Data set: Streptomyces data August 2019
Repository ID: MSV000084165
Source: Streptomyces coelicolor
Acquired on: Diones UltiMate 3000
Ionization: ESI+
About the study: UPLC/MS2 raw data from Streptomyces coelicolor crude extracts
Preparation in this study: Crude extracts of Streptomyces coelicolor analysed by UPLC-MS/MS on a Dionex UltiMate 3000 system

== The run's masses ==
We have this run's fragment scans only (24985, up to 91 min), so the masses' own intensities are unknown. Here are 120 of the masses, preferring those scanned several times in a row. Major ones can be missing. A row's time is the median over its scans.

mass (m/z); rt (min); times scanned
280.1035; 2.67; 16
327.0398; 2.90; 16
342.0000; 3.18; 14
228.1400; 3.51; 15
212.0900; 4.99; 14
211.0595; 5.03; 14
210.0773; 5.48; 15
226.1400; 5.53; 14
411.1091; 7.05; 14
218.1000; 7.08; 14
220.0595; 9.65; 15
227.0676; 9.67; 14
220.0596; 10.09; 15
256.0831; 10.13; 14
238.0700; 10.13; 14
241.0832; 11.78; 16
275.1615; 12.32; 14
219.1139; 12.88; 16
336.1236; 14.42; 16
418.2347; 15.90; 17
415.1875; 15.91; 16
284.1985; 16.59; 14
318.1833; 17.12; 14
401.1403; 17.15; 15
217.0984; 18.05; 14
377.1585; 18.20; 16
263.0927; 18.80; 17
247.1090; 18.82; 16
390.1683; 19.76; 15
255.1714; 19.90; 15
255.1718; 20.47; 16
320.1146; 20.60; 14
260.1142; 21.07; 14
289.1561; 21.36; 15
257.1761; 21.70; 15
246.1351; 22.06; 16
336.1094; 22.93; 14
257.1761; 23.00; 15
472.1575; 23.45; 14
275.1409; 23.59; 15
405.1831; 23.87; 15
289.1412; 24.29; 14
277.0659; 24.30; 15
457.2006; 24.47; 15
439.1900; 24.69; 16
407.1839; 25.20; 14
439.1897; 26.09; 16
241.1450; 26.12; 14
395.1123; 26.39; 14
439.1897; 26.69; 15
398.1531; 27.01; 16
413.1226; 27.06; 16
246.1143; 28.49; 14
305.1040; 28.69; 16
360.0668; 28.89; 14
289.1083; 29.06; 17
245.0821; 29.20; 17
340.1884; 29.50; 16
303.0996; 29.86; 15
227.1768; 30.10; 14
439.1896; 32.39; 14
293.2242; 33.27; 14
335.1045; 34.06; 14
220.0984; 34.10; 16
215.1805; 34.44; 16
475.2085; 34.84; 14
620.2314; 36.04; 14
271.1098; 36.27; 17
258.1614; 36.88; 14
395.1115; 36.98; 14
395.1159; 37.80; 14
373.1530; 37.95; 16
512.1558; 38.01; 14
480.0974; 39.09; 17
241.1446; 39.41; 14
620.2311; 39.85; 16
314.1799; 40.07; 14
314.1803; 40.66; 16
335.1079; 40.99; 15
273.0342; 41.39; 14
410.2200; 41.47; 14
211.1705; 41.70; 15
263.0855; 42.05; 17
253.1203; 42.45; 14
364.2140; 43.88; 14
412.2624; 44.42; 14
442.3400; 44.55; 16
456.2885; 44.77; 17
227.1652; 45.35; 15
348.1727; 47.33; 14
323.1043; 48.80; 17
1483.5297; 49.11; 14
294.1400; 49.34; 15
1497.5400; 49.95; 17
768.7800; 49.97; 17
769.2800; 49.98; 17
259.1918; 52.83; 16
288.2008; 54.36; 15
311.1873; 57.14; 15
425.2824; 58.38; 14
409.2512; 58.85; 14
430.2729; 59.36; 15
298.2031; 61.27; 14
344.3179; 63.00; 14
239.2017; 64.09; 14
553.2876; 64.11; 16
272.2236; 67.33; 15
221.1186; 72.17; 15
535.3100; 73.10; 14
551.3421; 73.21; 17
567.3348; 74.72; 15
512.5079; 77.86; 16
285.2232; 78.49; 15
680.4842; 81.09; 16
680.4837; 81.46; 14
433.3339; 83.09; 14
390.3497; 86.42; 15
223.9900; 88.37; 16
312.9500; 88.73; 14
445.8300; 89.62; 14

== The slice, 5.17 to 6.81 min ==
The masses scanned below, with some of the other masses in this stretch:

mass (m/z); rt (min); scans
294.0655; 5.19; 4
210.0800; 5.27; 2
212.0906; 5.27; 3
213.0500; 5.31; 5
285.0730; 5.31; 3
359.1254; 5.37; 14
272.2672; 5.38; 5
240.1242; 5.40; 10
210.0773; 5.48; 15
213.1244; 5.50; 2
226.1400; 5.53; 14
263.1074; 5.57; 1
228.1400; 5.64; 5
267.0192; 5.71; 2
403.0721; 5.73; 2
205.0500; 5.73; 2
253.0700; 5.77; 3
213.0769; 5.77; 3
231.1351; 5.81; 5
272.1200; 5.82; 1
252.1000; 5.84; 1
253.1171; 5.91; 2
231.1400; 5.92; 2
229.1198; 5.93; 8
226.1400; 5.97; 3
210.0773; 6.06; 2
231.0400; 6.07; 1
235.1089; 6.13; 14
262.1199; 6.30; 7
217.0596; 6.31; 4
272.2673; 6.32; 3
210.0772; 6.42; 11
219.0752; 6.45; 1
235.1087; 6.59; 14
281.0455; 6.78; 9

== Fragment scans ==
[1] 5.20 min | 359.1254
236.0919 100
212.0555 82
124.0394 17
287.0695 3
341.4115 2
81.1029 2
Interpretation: Ion formula probably C18H19N2O6+.
Peaks: 236.0919 C12H14NO4+ | 212.0555 C9H10NO5+ | 124.0394 C6H6NO2+

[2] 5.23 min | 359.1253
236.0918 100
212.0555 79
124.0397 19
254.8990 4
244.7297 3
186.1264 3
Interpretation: Ion formula probably C18H19N2O6+.
Peaks: 236.0918 C12H14NO4+ | 212.0555 C9H10NO5+ | 124.0397 C6H6NO2+

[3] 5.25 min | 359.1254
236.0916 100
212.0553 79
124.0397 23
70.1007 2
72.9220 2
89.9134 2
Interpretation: Ion formula probably C18H19N2O6+.
Peaks: 236.0916 C12H14NO4+ | 212.0553 C9H10NO5+ | 124.0397 C6H6NO2+

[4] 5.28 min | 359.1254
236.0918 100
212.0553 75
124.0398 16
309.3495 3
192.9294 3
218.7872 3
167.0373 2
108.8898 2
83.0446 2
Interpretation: Ion formula probably C18H19N2O6+.
Peaks: 236.0918 C12H14NO4+ | 212.0553 C9H10NO5+ | 124.0398 C6H6NO2+

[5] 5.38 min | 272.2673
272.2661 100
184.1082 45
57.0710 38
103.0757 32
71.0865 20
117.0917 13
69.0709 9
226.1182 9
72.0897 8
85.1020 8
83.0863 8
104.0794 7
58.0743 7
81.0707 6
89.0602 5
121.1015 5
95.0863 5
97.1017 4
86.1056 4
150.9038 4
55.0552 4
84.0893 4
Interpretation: Likely formula C17H34O2 ([M+H]+, ion C17H35O2+). Class: Fatty Acyls. What was isolated is the M+1 isotope of that ion.

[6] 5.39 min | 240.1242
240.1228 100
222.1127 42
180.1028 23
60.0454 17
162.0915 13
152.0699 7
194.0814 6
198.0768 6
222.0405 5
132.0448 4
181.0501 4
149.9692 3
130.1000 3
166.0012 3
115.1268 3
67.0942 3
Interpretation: Likely formula C12H17NO4 ([M+H]+, ion C12H18NO4+).
Peaks: 240.1228 C12H18NO4+ (precursor) | 222.1127 C12H16NO3+ loss of H2O | 198.0768 C9H12NO4+ loss of C3H6 | 194.0814 C10H12NO3+ loss of C2H6O | 181.0501 C9H9O4+ loss of C3H9N | 180.1028 C10H14NO2+ loss of C2H4O2 | 162.0915 C10H12NO+ loss of C2H6O3 | 132.0448 C8H6NO+ | 60.0454 C2H6NO+

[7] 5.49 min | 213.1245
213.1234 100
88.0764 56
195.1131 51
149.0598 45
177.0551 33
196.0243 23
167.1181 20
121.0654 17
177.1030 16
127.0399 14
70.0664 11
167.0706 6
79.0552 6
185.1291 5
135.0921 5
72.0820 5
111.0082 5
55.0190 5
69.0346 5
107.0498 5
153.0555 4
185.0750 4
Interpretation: Likely formula C10H16N2O3 ([M+H]+, ion C10H17N2O3+).
Peaks: 213.1234 C10H17N2O3+ (precursor) | 195.1131 C10H15N2O2+ loss of H2O | 185.1291 C9H17N2O2+ loss of CO | 177.1030 C10H13N2O+ loss of 2 H2O | 167.1181 C9H15N2O+ loss of CH2O2 | 167.0706 C9H11O3+ loss of CH6N2 | 153.0555 C8H9O3+ loss of C2H8N2 | 149.0598 C9H9O2+ | 135.0921 C8H11N2+ loss of C2H6O3 | 127.0399 C6H7O3+ loss of C4H10N2 | 121.0654 C8H9O+ loss of C2H8N2O2 | 111.0082 C5H3O3+ | 107.0498 C7H7O+ | 88.0764 C4H10NO+ | 79.0552 C6H7+ | 69.0346 C4H5O+

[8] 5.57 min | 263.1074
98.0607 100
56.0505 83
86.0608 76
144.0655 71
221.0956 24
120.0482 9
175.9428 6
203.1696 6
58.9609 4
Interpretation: [M+H]+ of C10H18N2O4S, probably 2-acetamido-4-(2-acetamidoethylsulfanyl)butanoic acid, CC(=O)NCCSCCC(NC(C)=O)C(=O)O. Class: Carboxylic acids and derivatives.
Chance of each structure for C10H18N2O4S [M+H]+: 2-acetamido-4-(2-acetamidoethylsulfanyl)butanoic acid, CC(=O)NCCSCCC(NC(C)=O)C(=O)O: 0.70 | not listed: 0.30
Peaks: 221.0956 C8H17N2O3S+ loss of C2H2O | 144.0655 C6H10NO3+ from *CCC(NC(C)=O)C(=O)O | 120.0482 C4H10NOS+ from *SCCNC(C)=O | 98.0607 C5H8NO+ | 86.0608 C4H8NO+ from *CCNC(C)=O | 56.0505 C3H6N+

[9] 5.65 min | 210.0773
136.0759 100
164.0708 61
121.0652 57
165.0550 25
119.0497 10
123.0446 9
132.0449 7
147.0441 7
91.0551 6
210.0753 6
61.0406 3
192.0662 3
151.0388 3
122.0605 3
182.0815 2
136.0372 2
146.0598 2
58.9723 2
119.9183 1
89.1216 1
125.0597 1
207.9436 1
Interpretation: [M+H]+ of C10H11NO4; best candidate, uncertain: N-Formyl-tyrosine, O=CNC(Cc1ccc(O)cc1)C(=O)O. Class: Carboxylic acids and derivatives.
Chance of each structure for C10H11NO4 [M+H]+: N-Formyl-tyrosine, O=CNC(Cc1ccc(O)cc1)C(=O)O: 0.57 | [5-(2-formamidoethyl)-2-hydroxyphenyl] formate, O=CNCCc1ccc(O)c(OC=O)c1: 0.04 | not listed: 0.39
Peaks: 210.0753 C10H12NO4+ (precursor) | 165.0550 C9H9O3+ loss of CH3NO | 164.0708 C9H10NO2+ loss of CH2O2 | 147.0441 C9H7O2+ loss of CH5NO2 | 136.0759 C8H10NO+ loss of C2H2O3 | 132.0449 C8H6NO+ loss of C2H6O3 | 123.0446 C7H7O2+ loss of C3H5NO2 | 121.0652 C8H9O+ loss of C2H3NO3 | 119.0497 C8H7O+ loss of C2H5NO3 | 91.0551 C7H7+

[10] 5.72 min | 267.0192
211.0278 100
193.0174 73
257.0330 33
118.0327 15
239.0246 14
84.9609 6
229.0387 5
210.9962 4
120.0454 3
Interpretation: Likely metal adduct ion.

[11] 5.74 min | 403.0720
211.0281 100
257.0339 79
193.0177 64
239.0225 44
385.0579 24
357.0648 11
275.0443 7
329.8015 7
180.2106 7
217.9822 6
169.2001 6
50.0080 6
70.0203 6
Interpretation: Neutral losses: CH2O2 to 357.0648. Ranked ion formulas (unconfirmed): C16H19O10S+, score 0.89. Under C16H19O10S+: assigned ions: 385.0579 C16H17O9S+, 357.0648 C15H17O8S+, 257.0339 C7H13O8S+, 239.0225 C7H11O7S+, 211.0281 C6H11O6S+, 193.0177 C6H9O5S+.

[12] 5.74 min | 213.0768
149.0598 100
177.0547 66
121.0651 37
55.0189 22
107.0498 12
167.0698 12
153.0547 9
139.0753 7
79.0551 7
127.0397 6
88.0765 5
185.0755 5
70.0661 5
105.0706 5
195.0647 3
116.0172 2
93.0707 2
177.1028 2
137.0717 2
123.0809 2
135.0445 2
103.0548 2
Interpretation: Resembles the [M+H]+ spectrum of 3-phenyllactic acid (O=C(O)C(O)Cc1ccccc1, m/z 167.0703); the precursor differs by +CH2O2. Formula C10H12O5, [M+H]+. The link is tentative.
Peaks: 195.0647 C10H11O4+ loss of H2O | 177.0547 C10H9O3+ loss of 2 H2O | 167.0698 C9H11O3+ loss of CH2O2 | 153.0547 C8H9O3+ loss of C2H4O2 | 149.0598 C9H9O2+ loss of CH2O2 + H2O | 139.0753 C8H11O2+ loss of C2H2O3 | 121.0651 C8H9O+ loss of C2H4O4 | 107.0498 C7H7O+ | 105.0706 C8H9+ | 103.0548 C8H7+ | 93.0707 C7H9+ | 79.0551 C6H7+

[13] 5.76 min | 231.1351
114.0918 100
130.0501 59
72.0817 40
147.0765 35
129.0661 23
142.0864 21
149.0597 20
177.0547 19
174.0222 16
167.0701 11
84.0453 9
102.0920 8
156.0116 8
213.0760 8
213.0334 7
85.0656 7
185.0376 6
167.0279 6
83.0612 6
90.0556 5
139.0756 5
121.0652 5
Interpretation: Likely formula C10H18N2O4 ([M+H]+, ion C10H19N2O4+). Class: Carboxylic acids and derivatives.
Peaks: 167.0701 C9H11O3+ | 149.0597 C9H9O2+ | 147.0765 C5H11N2O3+ loss of C5H8O | 142.0864 C7H12NO2+ loss of C3H7NO2 | 139.0756 C8H11O2+ loss of C2H8N2O2 | 130.0501 C5H8NO3+ | 129.0661 C5H9N2O2+ | 121.0652 C8H9O+ | 114.0918 C6H12NO+ | 102.0920 C5H12NO+ | 90.0556 C3H8NO2+ | 85.0656 C5H9O+ | 84.0453 C4H6NO+ | 83.0612 C4H7N2+ | 72.0817 C4H10N+

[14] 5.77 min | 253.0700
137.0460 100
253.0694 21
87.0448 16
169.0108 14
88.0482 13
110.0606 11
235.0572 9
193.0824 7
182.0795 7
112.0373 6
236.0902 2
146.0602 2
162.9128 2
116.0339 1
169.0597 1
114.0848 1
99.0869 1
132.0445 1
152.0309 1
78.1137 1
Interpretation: Low-mass fragments fit 110.0606 C6H8NO+, 87.0448 C4H7O2+.

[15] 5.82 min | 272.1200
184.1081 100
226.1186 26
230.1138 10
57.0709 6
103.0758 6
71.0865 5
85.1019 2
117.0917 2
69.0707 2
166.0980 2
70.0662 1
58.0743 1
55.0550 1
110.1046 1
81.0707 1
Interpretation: Low-mass fragments fit 57.0709 C4H9+.

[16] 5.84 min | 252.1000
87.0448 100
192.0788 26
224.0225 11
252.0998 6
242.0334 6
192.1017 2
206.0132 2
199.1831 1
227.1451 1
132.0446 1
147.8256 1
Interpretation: Neutral losses: C2H4O2 to 192.0788. Low-mass fragments fit 87.0448 C4H7O2+. Ranked ion formulas (unconfirmed): C11H14N3O4+, score 0.35.

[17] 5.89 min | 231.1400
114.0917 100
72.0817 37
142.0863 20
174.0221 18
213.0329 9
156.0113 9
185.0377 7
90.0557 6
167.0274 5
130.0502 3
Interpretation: Not annotated.

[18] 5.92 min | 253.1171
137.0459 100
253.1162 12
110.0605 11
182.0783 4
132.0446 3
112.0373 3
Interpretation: Likely formula C10H18N2O4 ([M+Na]+, ion C10H18N2NaO4+). Class: Carboxylic acids and derivatives. Another ion of the same compound would help confirm this.
Peaks: 253.1162 C10H18N2NaO4+ (precursor) | 110.0605 C6H8NO+

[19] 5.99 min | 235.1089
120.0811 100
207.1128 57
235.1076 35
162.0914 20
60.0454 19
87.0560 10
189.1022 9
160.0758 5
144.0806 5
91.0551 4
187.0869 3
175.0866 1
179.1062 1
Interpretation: Tentatively CYCLO(-PHE-SER), O=C1NC(Cc2ccccc2)C(=O)NC1CO or a related isomer (C12H14N2O3, [M+H]+). Class: Carboxylic acids and derivatives.
Peaks: 235.1076 C12H15N2O3+ (precursor) | 207.1128 C11H15N2O2+ loss of CO | 189.1022 C11H13N2O+ loss of CH2O2 | 162.0914 C10H12NO+ loss of C2H3NO2 | 160.0758 C10H10NO+ loss of C2H5NO2 | 144.0806 C10H10N+ loss of C2H5NO3 | 120.0811 C8H10N+ | 91.0551 C7H7+ | 87.0560 C3H7N2O+ | 60.0454 C2H6NO+

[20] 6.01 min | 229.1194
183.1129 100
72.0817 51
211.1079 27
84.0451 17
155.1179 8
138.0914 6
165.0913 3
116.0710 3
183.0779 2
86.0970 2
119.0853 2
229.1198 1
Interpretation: Likely formula C10H16N2O4 ([M+H]+, ion C10H17N2O4+). Class: Carboxylic acids and derivatives.
Chance of each structure for C10H16N2O4 [M+H]+: 3-(3,6-dioxo-5-propan-2-ylpiperazin-2-yl)propanoic acid, CC(C)C1NC(=O)C(CCC(=O)O)NC1=O: 0.48 | Pyroglutamylvaline, CC(C)C(NC(=O)C1CCC(=O)N1)C(=O)O: 0.08 | not listed: 0.44
Peaks: 229.1198 C10H17N2O4+ (precursor) | 211.1079 C10H15N2O3+ loss of H2O | 183.1129 C9H15N2O2+ loss of CH2O2 | 155.1179 C8H15N2O+ loss of C2H2O3 | 138.0914 C8H12NO+ loss of C2H5NO3 | 84.0451 C4H6NO+ | 72.0817 C4H10N+

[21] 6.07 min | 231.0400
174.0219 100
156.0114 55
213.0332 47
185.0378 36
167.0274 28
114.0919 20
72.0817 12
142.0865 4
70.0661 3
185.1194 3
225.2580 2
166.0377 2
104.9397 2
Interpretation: No annotation.

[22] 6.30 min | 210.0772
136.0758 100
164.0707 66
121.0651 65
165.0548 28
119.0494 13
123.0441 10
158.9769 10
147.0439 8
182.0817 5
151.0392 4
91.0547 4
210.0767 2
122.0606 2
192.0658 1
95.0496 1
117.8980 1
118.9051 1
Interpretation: [M+H]+ of C10H11NO4; best candidate, uncertain: N-Formyl-tyrosine, O=CNC(Cc1ccc(O)cc1)C(=O)O. Class: Carboxylic acids and derivatives.
Chance of each structure for C10H11NO4 [M+H]+: N-Formyl-tyrosine, O=CNC(Cc1ccc(O)cc1)C(=O)O: 0.57 | [5-(2-formamidoethyl)-2-hydroxyphenyl] formate, O=CNCCc1ccc(O)c(OC=O)c1: 0.04 | not listed: 0.39
Peaks: 210.0767 C10H12NO4+ (precursor) | 182.0817 C9H12NO3+ loss of CO | 165.0548 C9H9O3+ loss of CH3NO | 164.0707 C9H10NO2+ loss of CH2O2 | 151.0392 C8H7O3+ loss of C2H5NO | 147.0439 C9H7O2+ loss of CH5NO2 | 136.0758 C8H10NO+ loss of C2H2O3 | 123.0441 C7H7O2+ loss of C3H5NO2 | 121.0651 C8H9O+ loss of C2H3NO3 | 119.0494 C8H7O+ loss of C2H5NO3

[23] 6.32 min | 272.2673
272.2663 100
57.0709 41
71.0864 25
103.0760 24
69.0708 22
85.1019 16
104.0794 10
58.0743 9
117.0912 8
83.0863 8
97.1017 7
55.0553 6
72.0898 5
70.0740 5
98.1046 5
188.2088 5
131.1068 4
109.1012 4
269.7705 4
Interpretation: Likely formula C17H34O2 ([M+H]+, ion C17H35O2+). Class: Fatty Acyls. What was isolated is the M+1 isotope of that ion.

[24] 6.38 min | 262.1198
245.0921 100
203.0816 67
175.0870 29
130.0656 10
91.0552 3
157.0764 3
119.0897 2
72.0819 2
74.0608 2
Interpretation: Composition C13H16N3O3+; not identified further.
Peaks: 245.0921 C13H13N2O3+ loss of NH3 | 203.0816 C11H11N2O2+ loss of C2H5NO | 175.0870 C10H11N2O+ loss of C3H5NO2 | 130.0656 C9H8N+

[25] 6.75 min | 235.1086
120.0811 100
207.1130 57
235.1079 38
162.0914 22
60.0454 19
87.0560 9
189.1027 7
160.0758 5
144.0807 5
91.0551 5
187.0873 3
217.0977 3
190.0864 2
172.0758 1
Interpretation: Tentatively CYCLO(-PHE-SER), O=C1NC(Cc2ccccc2)C(=O)NC1CO or a related isomer (C12H14N2O3, [M+H]+). Class: Carboxylic acids and derivatives.
Peaks: 235.1079 C12H15N2O3+ (precursor) | 207.1130 C11H15N2O2+ loss of CO | 189.1027 C11H13N2O+ loss of CH2O2 | 162.0914 C10H12NO+ loss of C2H3NO2 | 160.0758 C10H10NO+ loss of C2H5NO2 | 144.0807 C10H10N+ loss of C2H5NO3 | 120.0811 C8H10N+ | 91.0551 C7H7+ | 87.0560 C3H7N2O+ | 60.0454 C2H6NO+

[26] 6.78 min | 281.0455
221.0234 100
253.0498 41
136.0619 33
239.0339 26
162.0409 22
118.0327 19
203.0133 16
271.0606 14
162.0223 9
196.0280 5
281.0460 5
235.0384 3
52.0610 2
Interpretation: Neutral losses: CO to 253.0498, C2H2O to 239.0339, C2H4O2 to 221.0234.

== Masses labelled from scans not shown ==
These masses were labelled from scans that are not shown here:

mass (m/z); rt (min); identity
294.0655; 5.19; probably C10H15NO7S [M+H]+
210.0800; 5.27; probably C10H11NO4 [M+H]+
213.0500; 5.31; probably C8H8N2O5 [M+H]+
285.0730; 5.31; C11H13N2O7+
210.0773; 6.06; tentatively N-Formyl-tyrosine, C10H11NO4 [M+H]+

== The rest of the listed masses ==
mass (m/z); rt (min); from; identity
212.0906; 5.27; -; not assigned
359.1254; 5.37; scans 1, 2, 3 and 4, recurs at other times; tentatively C18H19N2O6+ (perhaps background, or a peak's tail)
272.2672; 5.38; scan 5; perhaps an isotope peak of C17H35O2+
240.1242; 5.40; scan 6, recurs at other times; probably C12H17NO4 [M+H]+ (perhaps background, or a peak's tail)
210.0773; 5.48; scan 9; tentatively N-Formyl-tyrosine, C10H11NO4 [M+H]+
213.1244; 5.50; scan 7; probably C10H16N2O3 [M+H]+
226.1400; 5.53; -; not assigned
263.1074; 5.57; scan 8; likely 2-acetamido-4-(2-acetamidoethylsulfanyl)butanoic acid, C10H18N2O4S [M+H]+
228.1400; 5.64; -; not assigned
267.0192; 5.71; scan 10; probably a metal adduct ion
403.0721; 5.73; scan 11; not assigned
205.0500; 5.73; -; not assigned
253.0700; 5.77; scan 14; not assigned
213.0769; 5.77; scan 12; probably C10H12O5 [M+H]+
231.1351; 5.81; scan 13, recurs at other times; probably C10H18N2O4 [M+H]+ (perhaps background, or a peak's tail)
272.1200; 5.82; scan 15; not assigned
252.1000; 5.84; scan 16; not assigned
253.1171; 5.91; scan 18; probably C10H18N2O4 [M+Na]+
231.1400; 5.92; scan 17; not assigned
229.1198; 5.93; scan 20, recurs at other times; probably C10H16N2O4 [M+H]+ (perhaps background, or a peak's tail)
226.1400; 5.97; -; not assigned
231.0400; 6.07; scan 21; not assigned
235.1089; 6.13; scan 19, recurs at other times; tentatively CYCLO(-PHE-SER) or an isomer, C12H14N2O3 [M+H]+ (perhaps background, or a peak's tail)
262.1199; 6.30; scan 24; C13H16N3O3+
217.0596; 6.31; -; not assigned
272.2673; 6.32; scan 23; perhaps an isotope peak of C17H35O2+
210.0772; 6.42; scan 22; tentatively N-Formyl-tyrosine, C10H11NO4 [M+H]+
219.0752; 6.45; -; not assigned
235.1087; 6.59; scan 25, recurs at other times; tentatively CYCLO(-PHE-SER) or an isomer, C12H14N2O3 [M+H]+ (perhaps background, or a peak's tail)
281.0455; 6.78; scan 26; not assigned